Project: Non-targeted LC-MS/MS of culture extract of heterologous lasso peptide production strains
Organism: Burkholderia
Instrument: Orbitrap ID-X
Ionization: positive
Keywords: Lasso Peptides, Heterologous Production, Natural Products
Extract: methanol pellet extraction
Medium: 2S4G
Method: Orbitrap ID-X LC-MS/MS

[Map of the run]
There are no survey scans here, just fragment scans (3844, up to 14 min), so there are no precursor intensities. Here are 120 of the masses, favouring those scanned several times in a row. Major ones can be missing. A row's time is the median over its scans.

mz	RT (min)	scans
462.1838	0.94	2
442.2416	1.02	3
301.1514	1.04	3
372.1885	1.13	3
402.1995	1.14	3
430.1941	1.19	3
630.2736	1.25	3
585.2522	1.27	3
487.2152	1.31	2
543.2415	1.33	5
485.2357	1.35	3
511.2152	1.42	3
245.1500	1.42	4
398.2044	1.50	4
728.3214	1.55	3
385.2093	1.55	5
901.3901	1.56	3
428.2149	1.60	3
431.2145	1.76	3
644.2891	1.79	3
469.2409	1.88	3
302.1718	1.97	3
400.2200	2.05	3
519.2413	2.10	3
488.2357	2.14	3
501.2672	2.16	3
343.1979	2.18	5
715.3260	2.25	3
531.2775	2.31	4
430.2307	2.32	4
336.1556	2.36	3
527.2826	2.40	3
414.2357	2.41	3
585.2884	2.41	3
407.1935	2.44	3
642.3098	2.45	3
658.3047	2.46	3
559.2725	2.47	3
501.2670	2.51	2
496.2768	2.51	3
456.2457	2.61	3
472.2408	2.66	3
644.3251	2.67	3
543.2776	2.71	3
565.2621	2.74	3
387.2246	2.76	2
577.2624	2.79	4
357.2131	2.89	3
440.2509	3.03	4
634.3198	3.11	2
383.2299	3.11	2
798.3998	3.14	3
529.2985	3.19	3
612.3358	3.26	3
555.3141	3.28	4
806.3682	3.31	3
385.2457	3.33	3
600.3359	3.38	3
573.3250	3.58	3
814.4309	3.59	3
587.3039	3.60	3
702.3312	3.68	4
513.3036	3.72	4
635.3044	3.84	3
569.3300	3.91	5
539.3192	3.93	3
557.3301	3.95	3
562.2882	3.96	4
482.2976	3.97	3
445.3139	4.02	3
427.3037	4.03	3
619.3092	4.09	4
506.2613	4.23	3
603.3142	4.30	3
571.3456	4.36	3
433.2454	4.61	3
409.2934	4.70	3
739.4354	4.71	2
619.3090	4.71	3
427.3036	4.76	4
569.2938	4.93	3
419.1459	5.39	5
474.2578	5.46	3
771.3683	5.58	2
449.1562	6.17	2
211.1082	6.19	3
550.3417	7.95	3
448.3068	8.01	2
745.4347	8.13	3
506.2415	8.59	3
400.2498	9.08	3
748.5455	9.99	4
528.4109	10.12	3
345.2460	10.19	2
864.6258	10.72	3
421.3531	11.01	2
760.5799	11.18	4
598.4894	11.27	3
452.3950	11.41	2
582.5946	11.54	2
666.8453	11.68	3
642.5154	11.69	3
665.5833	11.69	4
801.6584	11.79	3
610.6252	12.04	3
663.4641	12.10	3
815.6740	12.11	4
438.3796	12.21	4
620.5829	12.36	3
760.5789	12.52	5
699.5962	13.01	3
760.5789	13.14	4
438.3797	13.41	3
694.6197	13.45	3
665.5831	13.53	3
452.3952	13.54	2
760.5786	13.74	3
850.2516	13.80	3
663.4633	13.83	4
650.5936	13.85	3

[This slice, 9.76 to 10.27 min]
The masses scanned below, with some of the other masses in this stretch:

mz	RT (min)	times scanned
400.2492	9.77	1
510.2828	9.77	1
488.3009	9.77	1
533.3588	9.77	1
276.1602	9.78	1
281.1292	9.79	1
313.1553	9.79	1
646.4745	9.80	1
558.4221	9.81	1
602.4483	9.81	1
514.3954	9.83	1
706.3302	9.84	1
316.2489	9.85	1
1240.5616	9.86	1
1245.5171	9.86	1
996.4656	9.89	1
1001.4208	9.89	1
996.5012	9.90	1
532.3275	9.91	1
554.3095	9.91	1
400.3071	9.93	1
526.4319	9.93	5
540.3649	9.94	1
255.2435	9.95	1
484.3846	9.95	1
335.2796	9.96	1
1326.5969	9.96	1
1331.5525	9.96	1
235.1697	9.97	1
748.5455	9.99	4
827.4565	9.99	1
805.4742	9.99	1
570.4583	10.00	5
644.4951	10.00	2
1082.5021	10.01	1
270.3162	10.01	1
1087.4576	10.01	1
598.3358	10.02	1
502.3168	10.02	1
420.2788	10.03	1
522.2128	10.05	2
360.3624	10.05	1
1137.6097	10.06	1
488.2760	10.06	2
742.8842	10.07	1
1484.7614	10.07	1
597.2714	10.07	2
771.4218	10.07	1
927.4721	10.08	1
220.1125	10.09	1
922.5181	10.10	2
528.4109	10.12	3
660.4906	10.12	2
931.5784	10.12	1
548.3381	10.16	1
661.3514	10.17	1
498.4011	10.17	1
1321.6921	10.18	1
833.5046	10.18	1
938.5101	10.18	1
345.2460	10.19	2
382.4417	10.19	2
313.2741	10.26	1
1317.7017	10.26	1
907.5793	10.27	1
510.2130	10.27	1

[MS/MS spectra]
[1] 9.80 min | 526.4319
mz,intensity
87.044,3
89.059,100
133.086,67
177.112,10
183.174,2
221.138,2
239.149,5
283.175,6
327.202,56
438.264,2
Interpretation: Ion C27H60NO8+, likely [M+NH4]+ of C27H56O8; structure open. Estimated probability 0.99. Likely class: Organooxygen compounds.
Chance of each structure for C27H56O8 [M+NH4]+: 0.19 CCCCCCCCCCCCCOCCOCCOCCOCCOCCOCCOCCO; 0.10 CCCCCCCCCCCC(C)OCCOCCOCCOCCOCCOCCOCCO (in silico); 0.71 something else
Peak assignments: 327.202 C14H31O8+; 283.175 C12H27O7+; 239.149 C10H23O6+

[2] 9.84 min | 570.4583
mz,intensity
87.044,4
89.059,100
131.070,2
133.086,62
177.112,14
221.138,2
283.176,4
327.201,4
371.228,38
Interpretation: Ion C29H64NO9+, likely [M+NH4]+ of C29H60O9; structure open. Estimated probability 0.96.
Chance of each structure for C29H60O9 [M+NH4]+: 0.26 CCCCCCCCCCCC(C)OCCOCCOCCOCCOCCOCCOCCOCCO; 0.14 CCCCCCCCCCCCCOCCOCCOCCOCCOCCOCCOCCOCCO; 0.04 CCCCCCCCCCC(CC)OCCOCCOCCOCCOCCOCCOCCOCCO (in silico); 0.03 CCCCCCC(CCCCCC)OCCOCCOCCOCCOCCOCCOCCOCCO (in silico); 0.53 something else
Peak assignments: 371.228 C16H35O9+; 177.112 C8H17O4+; 133.086 C6H13O3+; 89.059 C4H9O2+

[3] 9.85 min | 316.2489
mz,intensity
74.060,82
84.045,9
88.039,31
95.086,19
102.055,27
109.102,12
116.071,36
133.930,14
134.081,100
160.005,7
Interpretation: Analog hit: Thr-C12:0 | CCCCCCCCCCCC(=O)NC(C(=O)O)C(C)O | [M+H]+ | delta +14.0157 | +CH2. Likely C17H33NO4, observed as [M+H]+. Likely change: one more CH2 (methylated form or homolog). The formula is firmer than the structure.
Peak assignments: 134.081 C5H12NO3+; 116.071 C5H10NO2+; 109.102 C8H13+; 102.055 C4H8NO2+; 95.086 C7H11+; 88.039 C3H6NO2+; 84.045 C4H6NO+; 74.060 C3H8NO+

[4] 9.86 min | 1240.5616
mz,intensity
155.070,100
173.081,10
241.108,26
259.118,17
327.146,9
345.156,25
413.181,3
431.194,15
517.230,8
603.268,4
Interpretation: Ion C56H90NO29+, likely [M+NH4]+ of C56H86O29; structure open. Estimated probability 0.94. Likely class: Carboxylic acids and derivatives.
Chance of each structure for C56H86O29 [M+NH4]+: 0.21 CC(O)CC(=O)OC(C)CC(=O)OC(C)CC(=O)OC(C)CC(=O)OC(C)CC(=O)OC(C)CC(=O)OC(C)CC(=O)OC(C)CC(=O)OC(C)CC(=O)OC(C)CC(=O)OC(C)CC(=O)OC(C)CC(=O)OC(C)CC(=O)OC(C)CC(=O)O (in silico); 0.79 something else
Peak assignments: 431.194 C23H29NO7+•; 345.156 C16H25O8+; 259.118 C12H19O6+; 241.108 C12H17O5+; 173.081 C8H13O4+; 155.070 C8H11O3+

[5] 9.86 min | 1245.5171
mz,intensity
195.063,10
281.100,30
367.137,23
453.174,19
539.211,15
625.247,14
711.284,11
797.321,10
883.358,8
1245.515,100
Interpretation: Elutes with scan 4, and together they fit one molecule, C56H86O29, as [M+NH4]+ there and [M+Na]+ here. So this ion is probably C56H86NaO29+.
Chance of each structure for C56H86O29 [M+Na]+: 0.22 CC(O)CC(=O)OC(C)CC(=O)OC(C)CC(=O)OC(C)CC(=O)OC(C)CC(=O)OC(C)CC(=O)OC(C)CC(=O)OC(C)CC(=O)OC(C)CC(=O)OC(C)CC(=O)OC(C)CC(=O)OC(C)CC(=O)OC(C)CC(=O)OC(C)CC(=O)O (in silico); 0.78 something else
Peak assignments: 1245.515 C56H86NaO29+ precursor; 367.137 C16H24NaO8+; 281.100 C12H18NaO6+; 195.063 C8H12NaO4+

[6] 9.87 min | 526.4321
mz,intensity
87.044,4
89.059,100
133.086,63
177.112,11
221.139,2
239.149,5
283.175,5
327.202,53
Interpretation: Ion C27H60NO8+, likely [M+NH4]+ of C27H56O8; structure open. Estimated probability 0.99.
Chance of each structure for C27H56O8 [M+NH4]+: 0.19 CCCCCCCCCCCCCOCCOCCOCCOCCOCCOCCOCCO; 0.10 CCCCCCCCCCCC(C)OCCOCCOCCOCCOCCOCCOCCO (in silico); 0.71 something else
Peak assignments: 327.202 C14H31O8+; 283.175 C12H27O7+; 239.149 C10H23O6+

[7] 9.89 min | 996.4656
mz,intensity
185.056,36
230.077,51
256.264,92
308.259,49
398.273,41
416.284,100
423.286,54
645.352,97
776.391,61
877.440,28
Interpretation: Unknown.

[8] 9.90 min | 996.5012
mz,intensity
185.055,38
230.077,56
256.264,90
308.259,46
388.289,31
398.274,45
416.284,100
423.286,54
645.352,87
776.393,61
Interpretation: Unknown.

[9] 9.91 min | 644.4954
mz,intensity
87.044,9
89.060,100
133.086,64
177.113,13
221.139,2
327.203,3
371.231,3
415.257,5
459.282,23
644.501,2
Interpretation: Ion C32H70NO11+, likely [M+NH4]+ of C32H66O11; structure open. Estimated probability 0.90.
Chance of each structure for C32H66O11 [M+NH4]+: 0.37 CCCCCCCCCCCCOCCOCCOCCOCCOCCOCCOCCOCCOCCOCCO; 0.06 CC(C)CC(C)CC(CC(C)C)OCCOCCOCCOCCOCCOCCOCCOCCOCCOCCO; 0.04 CCCCCCCCCCC(C)OCCOCCOCCOCCOCCOCCOCCOCCOCCOCCO (in silico); 0.53 something else
Peak assignments: 644.501 C32H70NO11+ precursor; 177.113 C8H17O4+; 133.086 C6H13O3+; 89.060 C4H9O2+; 87.044 C4H7O2+

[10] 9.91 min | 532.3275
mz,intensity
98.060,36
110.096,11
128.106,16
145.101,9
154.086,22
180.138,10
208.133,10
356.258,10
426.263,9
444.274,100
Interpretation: Composition C30H46NO7+; not identified further. Estimated probability 1.00.
Peak assignments: 444.274 C26H38NO5+; 426.263 C26H36NO4+; 356.258 C23H34NO2+; 208.133 C12H18NO2+; 180.138 C11H18NO+; 154.086 C8H12NO2+; 145.101 C11H13+; 128.106 C7H14NO+; 110.096 C7H12N+; 98.060 C5H8NO+

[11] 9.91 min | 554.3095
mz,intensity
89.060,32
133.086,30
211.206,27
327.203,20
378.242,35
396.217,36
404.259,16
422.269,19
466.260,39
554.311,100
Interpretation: Composition C30H45NNaO7+; not identified further. Another ion of the same compound would help confirm this. Estimated probability 0.98.
Peak assignments: 554.311 C30H45NNaO7+ precursor; 466.260 C28H36NO5+; 422.269 C27H36NO3+; 404.259 C27H34NO2+; 396.217 C24H30NO4+; 378.242 C25H32NO2+; 211.206 C14H27O+

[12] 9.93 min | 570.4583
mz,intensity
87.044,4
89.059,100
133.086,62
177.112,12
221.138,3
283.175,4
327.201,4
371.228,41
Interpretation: Ion C29H64NO9+, likely [M+NH4]+ of C29H60O9; structure open. Estimated probability 0.96.
Chance of each structure for C29H60O9 [M+NH4]+: 0.26 CCCCCCCCCCCC(C)OCCOCCOCCOCCOCCOCCOCCOCCO; 0.14 CCCCCCCCCCCCCOCCOCCOCCOCCOCCOCCOCCOCCO; 0.04 CCCCCCCCCCC(CC)OCCOCCOCCOCCOCCOCCOCCOCCO (in silico); 0.03 CCCCCCC(CCCCCC)OCCOCCOCCOCCOCCOCCOCCOCCO (in silico); 0.53 something else
Peak assignments: 371.228 C16H35O9+; 327.201 C14H31O8+; 177.112 C8H17O4+; 133.086 C6H13O3+; 89.059 C4H9O2+; 87.044 C4H7O2+

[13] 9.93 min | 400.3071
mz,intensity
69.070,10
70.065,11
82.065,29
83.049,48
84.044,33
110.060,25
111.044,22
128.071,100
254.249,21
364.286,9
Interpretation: Composition C22H42NO5+; not identified further. Estimated probability 0.92.
Peak assignments: 364.286 C22H38NO3+; 254.249 C16H32NO+; 128.071 C6H10NO2+; 111.044 C6H7O2+; 110.060 C6H8NO+; 84.044 C4H6NO+; 83.049 C5H7O+; 82.065 C5H8N+; 70.065 C4H8N+; 69.070 C5H9+

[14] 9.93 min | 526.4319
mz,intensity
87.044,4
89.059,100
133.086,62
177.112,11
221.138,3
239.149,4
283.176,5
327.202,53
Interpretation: Ion C27H60NO8+, likely [M+NH4]+ of C27H56O8; structure open. Estimated probability 0.99.
Chance of each structure for C27H56O8 [M+NH4]+: 0.19 CCCCCCCCCCCCCOCCOCCOCCOCCOCCOCCOCCO; 0.10 CCCCCCCCCCCC(C)OCCOCCOCCOCCOCCOCCOCCO (in silico); 0.71 something else
Peak assignments: 327.202 C14H31O8+; 283.176 C12H27O7+; 239.149 C10H23O6+

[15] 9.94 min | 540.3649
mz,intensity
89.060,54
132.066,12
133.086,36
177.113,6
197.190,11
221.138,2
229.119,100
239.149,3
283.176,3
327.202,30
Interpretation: Ranked ion formulas (unconfirmed): C28H50N3O7+ 0.52. If right, neutral C28H49N3O7, [M+H]+. If C28H50N3O7+: peaks explained: 229.119 C10H17N2O4+, 197.190 C13H25O+, 132.066 C5H10NO3+.

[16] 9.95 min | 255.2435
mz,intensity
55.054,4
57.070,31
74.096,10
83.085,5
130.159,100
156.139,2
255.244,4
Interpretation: Ion C15H31N2O+, likely [M+H]+ of C15H30N2O; structure open. Estimated probability 0.99. Likely class: Organic carbonic acids and derivatives.
Chance of each structure for C15H30N2O [M+H]+: 0.34 3-cyclohexyl-1,1-bis(2-methylpropyl)urea, CC(C)CN(CC(C)C)C(=O)NC1CCCCC1; 0.14 1,1-dibutyl-3-cyclohexylurea, CCCCN(CCCC)C(=O)NC1CCCCC1; 0.52 something else
Peak assignments: 255.244 C15H31N2O+ precursor; 130.159 C8H20N+; 83.085 C6H11+; 74.096 C4H12N+; 57.070 C4H9+

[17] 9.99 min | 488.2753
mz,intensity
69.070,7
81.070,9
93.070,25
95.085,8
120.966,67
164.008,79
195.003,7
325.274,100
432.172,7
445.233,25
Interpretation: Ion C22H44NNaO7P+, likely [M+Na]+ of C22H44NO7P; structure open. Estimated probability 0.97. Likely class: Glycerophospholipids.
Peak assignments: 445.233 C20H39NaO7P+; 325.274 C20H37O3+; 195.003 C3H9NaO6P+; 164.008 C2H8NNaO4P+; 95.085 C7H11+; 93.070 C7H9+; 81.070 C6H9+; 69.070 C5H9+

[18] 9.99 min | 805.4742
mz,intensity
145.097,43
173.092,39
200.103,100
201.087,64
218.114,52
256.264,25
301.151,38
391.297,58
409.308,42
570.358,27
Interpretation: By mass alone: 173.092 C7H13N2O3+, 145.097 C6H13N2O2+.

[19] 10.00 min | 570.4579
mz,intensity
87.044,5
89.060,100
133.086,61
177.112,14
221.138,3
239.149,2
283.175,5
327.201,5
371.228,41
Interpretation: Ion C29H64NO9+, likely [M+NH4]+ of C29H60O9; structure open. Estimated probability 0.96.
Chance of each structure for C29H60O9 [M+NH4]+: 0.26 CCCCCCCCCCCC(C)OCCOCCOCCOCCOCCOCCOCCOCCO; 0.14 CCCCCCCCCCCCCOCCOCCOCCOCCOCCOCCOCCOCCO; 0.04 CCCCCCCCCCC(CC)OCCOCCOCCOCCOCCOCCOCCOCCO (in silico); 0.03 CCCCCCC(CCCCCC)OCCOCCOCCOCCOCCOCCOCCOCCO (in silico); 0.53 something else
Peak assignments: 371.228 C16H35O9+; 327.201 C14H31O8+; 283.175 C12H27O7+; 177.112 C8H17O4+; 133.086 C6H13O3+; 89.060 C4H9O2+; 87.044 C4H7O2+

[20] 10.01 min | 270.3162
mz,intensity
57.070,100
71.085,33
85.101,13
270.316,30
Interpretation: Composition C18H40N+; not identified further. Estimated probability 1.00.
Peak assignments: 270.316 C18H40N+ precursor; 85.101 C6H13+; 71.085 C5H11+; 57.070 C4H9+

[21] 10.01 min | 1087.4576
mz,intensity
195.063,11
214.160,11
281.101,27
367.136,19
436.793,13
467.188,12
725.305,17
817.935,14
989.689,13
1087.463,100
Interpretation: Not annotated.

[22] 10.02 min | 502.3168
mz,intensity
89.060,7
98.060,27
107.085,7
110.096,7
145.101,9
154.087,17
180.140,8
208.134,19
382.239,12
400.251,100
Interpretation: Ion C29H44NO6+, likely [M+H]+ of C29H43NO6; structure open.

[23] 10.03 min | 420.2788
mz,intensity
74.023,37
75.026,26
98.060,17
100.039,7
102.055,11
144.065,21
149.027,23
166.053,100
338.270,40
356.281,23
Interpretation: Ion C21H42NO5S+, likely [M+H]+ of C21H41NO5S; structure open. Estimated probability 0.99.
Chance of each structure for C21H41NO5S [M+H]+: 0.15 CCCCCCCCCCCCCC(O)CC(=O)NC(CCS(C)=O)C(=O)O (in silico); 0.85 something else
Peak assignments: 356.281 C20H38NO4+; 338.270 C20H36NO3+; 166.053 C5H12NO3S+; 149.027 C5H9O3S+; 144.065 C6H10NO3+; 102.055 C4H8NO2+; 100.039 C4H6NO2+; 98.060 C5H8NO+; 75.026 C3H7S+; 74.023 C2H4NO2+

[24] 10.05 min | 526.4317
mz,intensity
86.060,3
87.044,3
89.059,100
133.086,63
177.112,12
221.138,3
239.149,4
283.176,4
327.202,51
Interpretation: Ion C27H60NO8+, likely [M+NH4]+ of C27H56O8; structure open. Estimated probability 0.99.
Chance of each structure for C27H56O8 [M+NH4]+: 0.19 CCCCCCCCCCCCCOCCOCCOCCOCCOCCOCCOCCO; 0.10 CCCCCCCCCCCC(C)OCCOCCOCCOCCOCCOCCOCCO (in silico); 0.71 something else
Peak assignments: 327.202 C14H31O8+; 283.176 C12H27O7+; 239.149 C10H23O6+

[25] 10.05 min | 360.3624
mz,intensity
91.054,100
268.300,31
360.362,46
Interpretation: Composition C25H46N+; not identified further. Estimated probability 1.00.
Peak assignments: 360.362 C25H46N+ precursor; 268.300 C18H38N+; 91.054 C7H7+

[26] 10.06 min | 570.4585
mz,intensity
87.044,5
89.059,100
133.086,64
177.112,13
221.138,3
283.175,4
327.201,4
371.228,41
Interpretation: Ion C29H64NO9+, likely [M+NH4]+ of C29H60O9; structure open. Estimated probability 0.96.
Chance of each structure for C29H60O9 [M+NH4]+: 0.26 CCCCCCCCCCCC(C)OCCOCCOCCOCCOCCOCCOCCOCCO; 0.14 CCCCCCCCCCCCCOCCOCCOCCOCCOCCOCCOCCOCCO; 0.04 CCCCCCCCCCC(CC)OCCOCCOCCOCCOCCOCCOCCOCCO (in silico); 0.03 CCCCCCC(CCCCCC)OCCOCCOCCOCCOCCOCCOCCOCCO (in silico); 0.53 something else
Peak assignments: 371.228 C16H35O9+; 177.112 C8H17O4+; 133.086 C6H13O3+; 89.059 C4H9O2+; 87.044 C4H7O2+

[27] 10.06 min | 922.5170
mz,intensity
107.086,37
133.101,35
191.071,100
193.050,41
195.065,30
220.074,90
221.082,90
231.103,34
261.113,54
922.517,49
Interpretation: By mass alone: 133.101 C10H13+, 107.086 C8H11+.

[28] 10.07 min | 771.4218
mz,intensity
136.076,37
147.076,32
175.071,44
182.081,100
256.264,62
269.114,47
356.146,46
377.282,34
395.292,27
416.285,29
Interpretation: By mass alone: 147.076 C5H11N2O3+, 136.076 C8H10NO+. Commonly read as 136.076 (tyrosine immonium), though other structures fit.

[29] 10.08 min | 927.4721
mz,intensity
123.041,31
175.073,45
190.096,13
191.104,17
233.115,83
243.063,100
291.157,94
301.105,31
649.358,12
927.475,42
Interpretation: Ion formula probably C48H72NaO16+. Estimated probability 0.58.
Peak assignments: 927.475 C48H72NaO16+ precursor; 301.105 C15H18NaO5+; 291.157 C15H24NaO4+; 243.063 C12H12NaO4+; 233.115 C12H18NaO3+; 191.104 C10H16NaO2+; 175.073 C9H12NaO2+; 123.041 C5H8NaO2+

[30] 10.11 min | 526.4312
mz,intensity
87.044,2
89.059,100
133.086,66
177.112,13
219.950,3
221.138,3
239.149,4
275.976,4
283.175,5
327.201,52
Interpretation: Ion C27H60NO8+, likely [M+NH4]+ of C27H56O8; structure open. Estimated probability 0.99.
Chance of each structure for C27H56O8 [M+NH4]+: 0.19 CCCCCCCCCCCCCOCCOCCOCCOCCOCCOCCOCCO; 0.10 CCCCCCCCCCCC(C)OCCOCCOCCOCCOCCOCCOCCO (in silico); 0.71 something else
Peak assignments: 327.201 C14H31O8+; 283.175 C12H27O7+; 239.149 C10H23O6+

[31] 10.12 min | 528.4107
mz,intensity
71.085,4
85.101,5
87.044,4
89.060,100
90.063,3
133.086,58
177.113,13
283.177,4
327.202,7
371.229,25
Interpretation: Ion C26H58NO9+, likely [M+NH4]+ of C26H54O9; structure open. Estimated probability 0.98.
Chance of each structure for C26H54O9 [M+NH4]+: 0.12 CCCCCCCCCCOCCOCCOCCOCCOCCOCCOCCOCCO; 0.07 CCCCCCC(CCC)OCCOCCOCCOCCOCCOCCOCCOCCO; 0.04 CCCCCCCCC(C)OCCOCCOCCOCCOCCOCCOCCOCCO (in silico); 0.77 something else
Peak assignments: 327.202 C14H31O8+; 177.113 C8H17O4+; 133.086 C6H13O3+; 89.060 C4H9O2+; 87.044 C4H7O2+; 85.101 C6H13+

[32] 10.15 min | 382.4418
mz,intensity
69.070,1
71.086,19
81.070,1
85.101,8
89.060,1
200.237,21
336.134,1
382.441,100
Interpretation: Composition C26H56N+; not identified further. Estimated probability 1.00. Likely class: Organonitrogen compounds.
Peak assignments: 382.441 C26H56N+ precursor; 200.237 C13H30N+; 85.101 C6H13+; 71.086 C5H11+

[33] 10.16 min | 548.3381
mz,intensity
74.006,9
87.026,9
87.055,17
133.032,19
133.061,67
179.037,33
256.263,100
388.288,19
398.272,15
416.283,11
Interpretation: Ion formula probably C26H50N3O7S+. Estimated probability 0.77.
Peak assignments: 416.283 C22H42NO4S+; 398.272 C22H40NO3S+; 388.288 C21H42NO3S+; 256.263 C16H34NO+; 179.037 C6H11O4S+; 133.061 C4H9N2O3+; 133.032 C5H9O2S+; 87.055 C3H7N2O+; 87.026 C4H7S+; 74.006 C2H4NS+

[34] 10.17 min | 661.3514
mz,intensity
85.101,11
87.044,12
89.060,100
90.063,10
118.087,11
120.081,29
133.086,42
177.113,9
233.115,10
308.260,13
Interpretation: By mass alone: 133.086 C6H13O3+, 120.081 C8H10N+, 118.087 C5H12NO2+, 89.060 C4H9O2+, 87.044 C4H7O2+, 85.101 C6H13+. Commonly read as 133.086 (polyethylene glycol unit), 120.081 (phenylalanine immonium), 89.060 (polyethylene glycol unit), though other structures fit.

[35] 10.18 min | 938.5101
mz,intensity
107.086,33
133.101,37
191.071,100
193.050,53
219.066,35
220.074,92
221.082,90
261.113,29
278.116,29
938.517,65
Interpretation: By mass alone: 133.101 C10H13+, 107.086 C8H11+.

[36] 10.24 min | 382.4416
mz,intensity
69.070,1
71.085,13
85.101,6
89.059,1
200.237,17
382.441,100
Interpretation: Composition C26H56N+; not identified further. Estimated probability 1.00.
Peak assignments: 382.441 C26H56N+ precursor; 200.237 C13H30N+; 85.101 C6H13+; 71.085 C5H11+

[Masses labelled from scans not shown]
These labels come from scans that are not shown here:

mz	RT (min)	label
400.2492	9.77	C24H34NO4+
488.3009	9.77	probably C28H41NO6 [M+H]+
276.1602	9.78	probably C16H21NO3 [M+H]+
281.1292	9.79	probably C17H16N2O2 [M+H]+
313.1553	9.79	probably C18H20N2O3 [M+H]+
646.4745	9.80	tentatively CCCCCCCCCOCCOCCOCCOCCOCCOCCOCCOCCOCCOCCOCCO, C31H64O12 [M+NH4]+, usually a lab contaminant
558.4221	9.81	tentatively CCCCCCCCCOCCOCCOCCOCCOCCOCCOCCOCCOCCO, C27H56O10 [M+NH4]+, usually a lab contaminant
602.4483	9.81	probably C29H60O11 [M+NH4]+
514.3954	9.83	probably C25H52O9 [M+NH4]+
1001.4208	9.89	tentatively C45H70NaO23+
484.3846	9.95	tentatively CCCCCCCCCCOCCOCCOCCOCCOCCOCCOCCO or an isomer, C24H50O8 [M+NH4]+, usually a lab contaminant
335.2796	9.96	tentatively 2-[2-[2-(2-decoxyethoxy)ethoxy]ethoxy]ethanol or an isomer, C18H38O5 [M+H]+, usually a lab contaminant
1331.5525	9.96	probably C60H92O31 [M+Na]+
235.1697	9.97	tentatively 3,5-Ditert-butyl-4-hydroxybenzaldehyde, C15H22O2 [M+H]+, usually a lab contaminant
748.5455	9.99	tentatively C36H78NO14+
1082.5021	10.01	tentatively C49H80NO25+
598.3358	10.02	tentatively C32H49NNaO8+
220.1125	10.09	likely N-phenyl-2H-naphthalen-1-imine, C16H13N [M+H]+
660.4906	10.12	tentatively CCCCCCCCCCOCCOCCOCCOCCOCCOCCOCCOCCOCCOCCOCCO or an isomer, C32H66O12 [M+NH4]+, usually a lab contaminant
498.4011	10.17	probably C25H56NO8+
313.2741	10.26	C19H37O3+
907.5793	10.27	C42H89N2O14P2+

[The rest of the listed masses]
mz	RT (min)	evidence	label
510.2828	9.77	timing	probably [M+Na]+ of the molecule that gives 488.3009 (C28H41NO6)
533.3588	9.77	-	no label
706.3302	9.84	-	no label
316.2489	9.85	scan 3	probably C17H33NO4 [M+H]+
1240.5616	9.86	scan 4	probably C56H86O29 [M+NH4]+
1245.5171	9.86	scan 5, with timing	probably [M+Na]+ of the molecule that gives 1240.5616 (C56H86O29)
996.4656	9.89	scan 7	no label
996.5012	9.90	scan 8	no label
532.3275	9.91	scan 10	C30H46NO7+
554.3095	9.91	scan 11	probably C30H45NNaO7+
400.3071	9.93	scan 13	C22H42NO5+
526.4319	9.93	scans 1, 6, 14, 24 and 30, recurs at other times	probably C27H56O8 [M+NH4]+ (perhaps background, or a peak's tail)
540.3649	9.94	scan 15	no label
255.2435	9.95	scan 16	probably C15H30N2O [M+H]+
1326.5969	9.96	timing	probably [M+NH4]+ of the molecule that gives 1331.5525 (C60H92O31)
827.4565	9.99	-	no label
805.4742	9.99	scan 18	no label
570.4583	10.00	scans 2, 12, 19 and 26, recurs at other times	probably C29H60O9 [M+NH4]+ (perhaps background, or a peak's tail)
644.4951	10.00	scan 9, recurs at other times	probably C32H66O11 [M+NH4]+ (perhaps background, or a peak's tail)
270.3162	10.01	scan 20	C18H40N+
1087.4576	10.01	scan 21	no label
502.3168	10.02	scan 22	probably C29H43NO6 [M+H]+
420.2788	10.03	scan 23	probably C21H41NO5S [M+H]+
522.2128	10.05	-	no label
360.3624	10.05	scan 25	C25H46N+
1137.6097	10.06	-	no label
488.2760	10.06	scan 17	probably C22H44NO7P [M+Na]+
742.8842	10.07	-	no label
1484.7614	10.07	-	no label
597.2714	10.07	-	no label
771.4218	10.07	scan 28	no label
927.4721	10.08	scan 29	tentatively C48H72NaO16+
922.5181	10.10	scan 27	no label
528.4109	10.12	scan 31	probably C26H54O9 [M+NH4]+
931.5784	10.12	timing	probably [2M+H]+ of the molecule that gives 488.2760 (C22H44NO7P)
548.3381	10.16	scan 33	tentatively C26H50N3O7S+
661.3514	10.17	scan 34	no label
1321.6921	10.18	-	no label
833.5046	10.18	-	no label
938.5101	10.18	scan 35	no label
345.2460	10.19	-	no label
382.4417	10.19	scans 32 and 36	C26H56N+
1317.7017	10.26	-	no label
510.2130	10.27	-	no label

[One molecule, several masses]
- At 9.77 min, 2 masses probably come from one molecule, C28H41NO6: 488.3009 [M+H]+ and 510.2828 [M+Na]+.
- At 9.86 min, 2 masses probably come from one molecule, C56H86O29: 1240.5616 [M+NH4]+ and 1245.5171 [M+Na]+.
- At 9.96 min, 2 masses probably come from one molecule, C60H92O31: 1331.5525 [M+Na]+ and 1326.5969 [M+NH4]+.
- At 10.06 min, 2 masses probably come from one molecule, C22H44NO7P: 488.2760 [M+Na]+ and 931.5784 [2M+H]+.